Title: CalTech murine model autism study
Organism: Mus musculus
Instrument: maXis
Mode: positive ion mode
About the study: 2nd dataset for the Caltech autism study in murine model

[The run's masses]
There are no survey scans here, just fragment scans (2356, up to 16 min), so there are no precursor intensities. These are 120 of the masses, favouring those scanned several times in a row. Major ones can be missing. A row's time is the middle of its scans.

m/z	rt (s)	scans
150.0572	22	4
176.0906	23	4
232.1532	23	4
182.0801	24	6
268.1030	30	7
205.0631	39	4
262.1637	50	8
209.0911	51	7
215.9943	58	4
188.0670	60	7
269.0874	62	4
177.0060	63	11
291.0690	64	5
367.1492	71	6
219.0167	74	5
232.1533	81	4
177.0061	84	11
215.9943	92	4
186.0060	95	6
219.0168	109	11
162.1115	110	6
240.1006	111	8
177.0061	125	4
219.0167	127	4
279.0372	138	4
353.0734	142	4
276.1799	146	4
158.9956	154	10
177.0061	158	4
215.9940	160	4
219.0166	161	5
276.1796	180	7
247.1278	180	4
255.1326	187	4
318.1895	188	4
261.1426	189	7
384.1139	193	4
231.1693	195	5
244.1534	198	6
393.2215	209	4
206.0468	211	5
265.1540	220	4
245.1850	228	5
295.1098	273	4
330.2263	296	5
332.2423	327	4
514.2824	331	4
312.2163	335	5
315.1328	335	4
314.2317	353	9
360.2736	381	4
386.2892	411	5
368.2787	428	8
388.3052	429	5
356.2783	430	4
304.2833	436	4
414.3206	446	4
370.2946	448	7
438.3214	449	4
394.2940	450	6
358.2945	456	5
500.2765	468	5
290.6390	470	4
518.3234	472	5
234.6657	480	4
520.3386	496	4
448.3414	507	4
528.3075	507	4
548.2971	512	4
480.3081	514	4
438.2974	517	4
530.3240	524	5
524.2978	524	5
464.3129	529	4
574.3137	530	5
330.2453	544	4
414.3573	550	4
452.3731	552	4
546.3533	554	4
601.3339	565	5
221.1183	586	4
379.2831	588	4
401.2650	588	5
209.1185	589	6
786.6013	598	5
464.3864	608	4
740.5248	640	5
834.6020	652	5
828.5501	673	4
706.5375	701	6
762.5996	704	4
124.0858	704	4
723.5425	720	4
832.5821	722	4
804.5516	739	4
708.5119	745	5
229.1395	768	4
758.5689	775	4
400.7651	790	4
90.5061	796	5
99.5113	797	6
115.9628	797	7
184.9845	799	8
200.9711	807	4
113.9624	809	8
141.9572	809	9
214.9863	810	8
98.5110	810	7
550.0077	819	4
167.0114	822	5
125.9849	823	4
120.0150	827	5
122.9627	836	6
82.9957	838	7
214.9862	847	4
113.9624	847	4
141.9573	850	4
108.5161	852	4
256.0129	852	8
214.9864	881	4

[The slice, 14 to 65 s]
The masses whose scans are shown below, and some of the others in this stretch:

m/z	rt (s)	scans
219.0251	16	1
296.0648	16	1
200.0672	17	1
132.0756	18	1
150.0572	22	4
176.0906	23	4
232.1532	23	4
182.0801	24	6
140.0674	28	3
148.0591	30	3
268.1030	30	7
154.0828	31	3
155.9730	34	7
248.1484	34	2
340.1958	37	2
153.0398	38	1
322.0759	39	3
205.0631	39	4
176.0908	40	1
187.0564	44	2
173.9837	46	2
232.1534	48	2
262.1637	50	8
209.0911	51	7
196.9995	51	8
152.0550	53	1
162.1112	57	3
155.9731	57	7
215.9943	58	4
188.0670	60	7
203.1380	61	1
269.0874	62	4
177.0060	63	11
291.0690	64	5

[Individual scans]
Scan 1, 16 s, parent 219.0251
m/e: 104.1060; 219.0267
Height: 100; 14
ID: Likely inorganic or metal-containing ion. A better scan would help confirm this. Estimated probability 0.55.

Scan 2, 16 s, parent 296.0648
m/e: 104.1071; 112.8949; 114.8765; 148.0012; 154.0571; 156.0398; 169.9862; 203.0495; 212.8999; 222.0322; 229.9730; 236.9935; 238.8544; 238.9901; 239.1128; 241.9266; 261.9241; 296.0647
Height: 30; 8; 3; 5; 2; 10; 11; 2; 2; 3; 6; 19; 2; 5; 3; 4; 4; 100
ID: Ion formula probably C8H20KNO6P+. A better scan would help confirm this.

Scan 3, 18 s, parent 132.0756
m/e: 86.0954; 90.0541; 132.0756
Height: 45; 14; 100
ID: The ion is C4H10N3O2+.

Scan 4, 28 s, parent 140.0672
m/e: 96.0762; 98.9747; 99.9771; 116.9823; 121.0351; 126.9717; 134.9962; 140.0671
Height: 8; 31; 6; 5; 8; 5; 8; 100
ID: Ion formula probably C5H11NNaO2+. Another ion of the same compound would help confirm this.

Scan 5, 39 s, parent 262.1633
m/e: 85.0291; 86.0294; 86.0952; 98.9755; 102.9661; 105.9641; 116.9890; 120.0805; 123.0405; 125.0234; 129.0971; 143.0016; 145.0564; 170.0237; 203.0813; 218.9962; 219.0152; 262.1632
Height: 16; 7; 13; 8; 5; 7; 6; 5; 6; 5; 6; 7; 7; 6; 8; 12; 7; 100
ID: Ion formula probably C12H24NO5+. A better scan would help confirm this.

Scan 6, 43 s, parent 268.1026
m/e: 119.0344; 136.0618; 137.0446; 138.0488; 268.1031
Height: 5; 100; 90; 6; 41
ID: [M+H]+ of C10H13N5O4, probably Adenosine, Nc1ncnc2c1ncn2C1OC(CO)C(O)C1O. Estimated probability 0.80. Class: Purine nucleosides.
Peak formulas, by exact mass:
  m/z 119.0344 C5H3N4+
  m/z 137.0446 C5H5N4O+
  m/z 268.1031 C10H14N5O4+ (precursor)
Chance of each structure for C10H13N5O4 [M+H]+:
  Adenosine, Nc1ncnc2c1ncn2C1OC(CO)C(O)C1O: 80%
  other: 20%

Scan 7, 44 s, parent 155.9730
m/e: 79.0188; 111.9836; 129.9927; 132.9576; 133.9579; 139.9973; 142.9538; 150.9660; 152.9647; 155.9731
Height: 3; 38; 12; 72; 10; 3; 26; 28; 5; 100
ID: Likely inorganic or metal-containing ion. Estimated probability 0.80.

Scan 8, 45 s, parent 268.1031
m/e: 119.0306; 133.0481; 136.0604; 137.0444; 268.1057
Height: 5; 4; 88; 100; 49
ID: [M+H]+ of C10H13N5O4, probably Adenosine, Nc1ncnc2c1ncn2C1OC(CO)C(O)C1O. Estimated probability 0.79. Class: Purine nucleosides.
Peak formulas, by exact mass:
  m/z 133.0481 C5H9O4+ from *C1OC(CO)C(O)C1O
  m/z 136.0604 C5H6N5+ protonated adenine
  m/z 137.0444 C5H5N4O+
Chance of each structure for C10H13N5O4 [M+H]+:
  Adenosine, Nc1ncnc2c1ncn2C1OC(CO)C(O)C1O: 79%
  other: 21%

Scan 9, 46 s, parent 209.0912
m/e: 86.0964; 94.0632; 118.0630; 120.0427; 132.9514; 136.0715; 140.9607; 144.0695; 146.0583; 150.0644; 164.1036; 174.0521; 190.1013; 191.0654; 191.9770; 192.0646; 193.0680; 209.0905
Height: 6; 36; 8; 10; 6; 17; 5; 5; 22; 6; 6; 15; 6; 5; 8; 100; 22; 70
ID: C10H12N2O3, seen as [M+H]+; assigned to Kynurenine, Nc1ccccc1C(=O)CC(N)C(=O)O. Estimated probability 0.93. Class: Organooxygen compounds. A better scan would help confirm this.
Peak formulas, by exact mass:
  m/z 120.0427 C7H6NO+ from *C(=O)c1ccccc1N
  m/z 146.0583 C9H8NO+ (CH5NO2 lost)
  m/z 192.0646 C10H10NO3+ (NH3 lost)
  m/z 209.0905 C10H13N2O3+ (precursor)
Chance of each structure for C10H12N2O3 [M+H]+:
  Kynurenine, Nc1ccccc1C(=O)CC(N)C(=O)O: 93%
  other: 7%

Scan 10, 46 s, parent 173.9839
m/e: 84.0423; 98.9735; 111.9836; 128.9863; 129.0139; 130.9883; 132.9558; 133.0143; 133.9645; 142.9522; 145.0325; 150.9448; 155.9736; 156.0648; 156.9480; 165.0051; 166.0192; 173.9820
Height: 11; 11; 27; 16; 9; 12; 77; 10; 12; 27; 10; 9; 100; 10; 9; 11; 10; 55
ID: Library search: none. No formula scored well. Mass differences fit H2O to 155.9736.

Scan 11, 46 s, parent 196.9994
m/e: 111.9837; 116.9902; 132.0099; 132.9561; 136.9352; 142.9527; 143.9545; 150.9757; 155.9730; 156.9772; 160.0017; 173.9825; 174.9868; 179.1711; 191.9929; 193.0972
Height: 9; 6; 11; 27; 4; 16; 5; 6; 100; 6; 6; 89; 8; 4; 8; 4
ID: Likely inorganic or metal-containing ion. Estimated probability 0.80.

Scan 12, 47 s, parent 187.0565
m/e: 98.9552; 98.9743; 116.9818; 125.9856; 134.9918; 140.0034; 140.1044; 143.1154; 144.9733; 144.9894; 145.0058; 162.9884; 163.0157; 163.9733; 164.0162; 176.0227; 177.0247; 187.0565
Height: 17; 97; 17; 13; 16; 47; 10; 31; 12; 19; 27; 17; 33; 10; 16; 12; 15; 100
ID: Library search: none. No formula scored well.

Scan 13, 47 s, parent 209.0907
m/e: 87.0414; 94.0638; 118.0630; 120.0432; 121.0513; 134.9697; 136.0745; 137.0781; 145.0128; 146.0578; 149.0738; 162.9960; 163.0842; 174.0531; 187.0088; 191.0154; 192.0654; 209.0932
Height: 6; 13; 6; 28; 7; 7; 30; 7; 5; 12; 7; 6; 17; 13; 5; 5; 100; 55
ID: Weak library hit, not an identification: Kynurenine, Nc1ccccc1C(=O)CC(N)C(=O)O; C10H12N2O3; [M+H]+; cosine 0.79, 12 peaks. Tentative formulas, best first: C10H13N2O3+, score 0.91. The first would be C10H12N2O3 as [M+H]+. Under C10H13N2O3+: fragments: 192.0654 C10H10NO3+, 174.0531 C10H8NO2+, 136.0745 C8H10NO+, 120.0432 C7H6NO+, 94.0638 C6H8N+. Mass differences fit H2O + NH3 to 174.0531, CH2O2 to 163.0842.

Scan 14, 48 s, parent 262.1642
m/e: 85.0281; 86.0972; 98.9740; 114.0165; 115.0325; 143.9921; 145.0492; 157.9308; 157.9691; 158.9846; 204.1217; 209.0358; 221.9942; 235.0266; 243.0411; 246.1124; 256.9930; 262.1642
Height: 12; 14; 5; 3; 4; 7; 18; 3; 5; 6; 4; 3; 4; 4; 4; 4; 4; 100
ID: Ion formula probably C12H24NO5+.

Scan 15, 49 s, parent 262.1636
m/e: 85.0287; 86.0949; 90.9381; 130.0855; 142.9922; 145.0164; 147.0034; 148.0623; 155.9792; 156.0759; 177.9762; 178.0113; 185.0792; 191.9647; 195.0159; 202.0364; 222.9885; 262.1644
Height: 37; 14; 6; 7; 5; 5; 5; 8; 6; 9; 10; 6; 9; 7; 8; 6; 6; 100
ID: Ion formula probably C12H24NO5+. A better scan would help confirm this.

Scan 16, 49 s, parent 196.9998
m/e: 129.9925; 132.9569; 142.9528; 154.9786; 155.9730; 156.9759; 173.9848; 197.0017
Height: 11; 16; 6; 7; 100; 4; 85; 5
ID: Likely inorganic or metal-containing ion. Estimated probability 0.80.

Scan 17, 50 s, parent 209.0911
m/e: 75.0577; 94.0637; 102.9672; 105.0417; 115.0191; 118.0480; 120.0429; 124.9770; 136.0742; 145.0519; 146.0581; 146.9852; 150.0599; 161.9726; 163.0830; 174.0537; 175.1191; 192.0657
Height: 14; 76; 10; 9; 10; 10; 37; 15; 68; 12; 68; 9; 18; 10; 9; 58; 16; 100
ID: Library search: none. No formula scored well. Mass differences fit H2O + NH3 to 174.0537. Fragments with one fitting formula: 94.0637 C6H8N+.

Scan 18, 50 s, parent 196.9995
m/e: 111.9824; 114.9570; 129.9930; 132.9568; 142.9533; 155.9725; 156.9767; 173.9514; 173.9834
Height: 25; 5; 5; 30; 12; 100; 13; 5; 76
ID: Likely inorganic or metal-containing ion. Estimated probability 0.80.

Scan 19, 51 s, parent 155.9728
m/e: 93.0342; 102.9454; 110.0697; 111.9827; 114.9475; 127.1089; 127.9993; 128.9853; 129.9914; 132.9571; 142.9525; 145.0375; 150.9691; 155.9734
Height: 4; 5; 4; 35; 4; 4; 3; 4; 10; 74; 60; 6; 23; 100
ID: Likely inorganic or metal-containing ion. Estimated probability 0.80.

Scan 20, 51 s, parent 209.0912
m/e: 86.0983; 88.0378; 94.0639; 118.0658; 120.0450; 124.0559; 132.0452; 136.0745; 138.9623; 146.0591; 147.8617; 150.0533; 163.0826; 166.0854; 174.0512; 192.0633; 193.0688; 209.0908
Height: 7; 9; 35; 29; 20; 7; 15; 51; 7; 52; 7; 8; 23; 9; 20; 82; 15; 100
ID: C10H12N2O3, seen as [M+H]+; assigned to Kynurenine, Nc1ccccc1C(=O)CC(N)C(=O)O. Estimated probability 0.90. Class: Organooxygen compounds. A better scan would help confirm this.
Peak formulas, by exact mass:
  m/z 88.0378 C3H6NO2+
  m/z 94.0639 C6H8N+ from *c1ccccc1N
  m/z 136.0745 C8H10NO+ from *CC(=O)c1ccccc1N
  m/z 146.0591 C9H8NO+ (CH5NO2 lost)
  m/z 150.0533 C8H8NO2+ (C2H5NO lost)
  m/z 166.0854 C9H12NO2+ (HNCO lost)
  m/z 192.0633 C10H10NO3+ (NH3 lost)
  m/z 209.0908 C10H13N2O3+ (precursor)
Chance of each structure for C10H12N2O3 [M+H]+:
  Kynurenine, Nc1ccccc1C(=O)CC(N)C(=O)O: 90%
  other: 10%

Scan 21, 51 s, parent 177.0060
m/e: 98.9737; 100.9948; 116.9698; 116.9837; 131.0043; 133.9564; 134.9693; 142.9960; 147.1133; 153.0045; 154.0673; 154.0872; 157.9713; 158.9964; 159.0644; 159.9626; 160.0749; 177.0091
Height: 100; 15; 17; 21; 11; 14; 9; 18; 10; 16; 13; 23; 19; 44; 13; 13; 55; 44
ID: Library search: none. No formula scored well. Mass differences fit C2H4O2 to 116.9837.

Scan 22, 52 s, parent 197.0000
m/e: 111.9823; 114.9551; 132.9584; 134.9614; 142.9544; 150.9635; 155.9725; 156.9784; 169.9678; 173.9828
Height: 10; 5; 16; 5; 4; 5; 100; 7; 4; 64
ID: Likely inorganic or metal-containing ion. Estimated probability 0.80.

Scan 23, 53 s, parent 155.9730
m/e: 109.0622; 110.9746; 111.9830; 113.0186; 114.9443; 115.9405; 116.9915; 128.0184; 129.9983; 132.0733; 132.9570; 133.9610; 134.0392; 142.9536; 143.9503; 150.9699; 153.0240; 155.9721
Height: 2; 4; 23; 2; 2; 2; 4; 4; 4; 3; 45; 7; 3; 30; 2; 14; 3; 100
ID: Likely inorganic or metal-containing ion. Estimated probability 0.80.

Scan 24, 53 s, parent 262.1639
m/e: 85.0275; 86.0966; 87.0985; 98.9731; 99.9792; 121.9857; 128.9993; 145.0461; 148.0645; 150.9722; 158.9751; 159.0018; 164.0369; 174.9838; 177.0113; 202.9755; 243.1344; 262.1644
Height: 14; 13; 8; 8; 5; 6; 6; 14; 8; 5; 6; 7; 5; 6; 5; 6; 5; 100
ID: Ion formula probably C12H24NO5+. A better scan would help confirm this.

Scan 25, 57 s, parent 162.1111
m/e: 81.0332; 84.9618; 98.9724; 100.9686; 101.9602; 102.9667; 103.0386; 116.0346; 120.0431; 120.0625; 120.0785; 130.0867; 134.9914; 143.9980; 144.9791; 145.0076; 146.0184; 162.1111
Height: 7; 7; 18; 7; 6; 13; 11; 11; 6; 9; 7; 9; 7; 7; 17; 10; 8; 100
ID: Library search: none. No formula scored well. Fragments with one fitting formula: 103.0386 C4H7O3+.

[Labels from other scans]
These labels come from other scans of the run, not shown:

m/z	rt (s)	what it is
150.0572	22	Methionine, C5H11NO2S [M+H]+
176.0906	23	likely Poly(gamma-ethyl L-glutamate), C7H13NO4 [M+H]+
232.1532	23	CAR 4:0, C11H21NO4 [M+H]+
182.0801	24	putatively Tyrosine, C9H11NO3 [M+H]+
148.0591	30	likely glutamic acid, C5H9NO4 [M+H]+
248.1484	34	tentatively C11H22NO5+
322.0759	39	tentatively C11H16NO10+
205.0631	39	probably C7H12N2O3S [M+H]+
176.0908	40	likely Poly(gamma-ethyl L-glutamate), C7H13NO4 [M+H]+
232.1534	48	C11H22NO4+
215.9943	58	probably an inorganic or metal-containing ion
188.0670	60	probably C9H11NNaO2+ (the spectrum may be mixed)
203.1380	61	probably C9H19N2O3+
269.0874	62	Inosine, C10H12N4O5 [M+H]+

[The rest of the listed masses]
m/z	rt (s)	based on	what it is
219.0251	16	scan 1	probably an inorganic or metal-containing ion
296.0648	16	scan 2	tentatively C8H20KNO6P+
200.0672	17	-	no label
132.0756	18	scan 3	probably C4H10N3O2+
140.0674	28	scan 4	tentatively C5H11NNaO2+
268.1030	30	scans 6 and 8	likely Adenosine, C10H13N5O4 [M+H]+
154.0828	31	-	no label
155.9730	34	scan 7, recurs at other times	probably an inorganic or metal-containing ion (perhaps background, or a peak's tail)
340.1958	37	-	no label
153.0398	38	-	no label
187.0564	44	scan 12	no label
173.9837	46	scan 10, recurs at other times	no label (perhaps background, or a peak's tail)
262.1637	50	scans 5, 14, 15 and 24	tentatively C12H24NO5+
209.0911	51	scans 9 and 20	likely Kynurenine, C10H12N2O3 [M+H]+
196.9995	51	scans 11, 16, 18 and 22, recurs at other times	probably an inorganic or metal-containing ion (perhaps background, or a peak's tail)
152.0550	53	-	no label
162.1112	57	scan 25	no label
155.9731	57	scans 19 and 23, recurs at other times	probably an inorganic or metal-containing ion (perhaps background, or a peak's tail)
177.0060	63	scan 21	no label
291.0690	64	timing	probably [M+Na]+ of the molecule that gives 269.0874 (Inosine)

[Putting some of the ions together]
- At 62 s, 2 masses probably come from one molecule, Inosine (C10H12N4O5): 269.0874 [M+H]+ and 291.0690 [M+Na]+.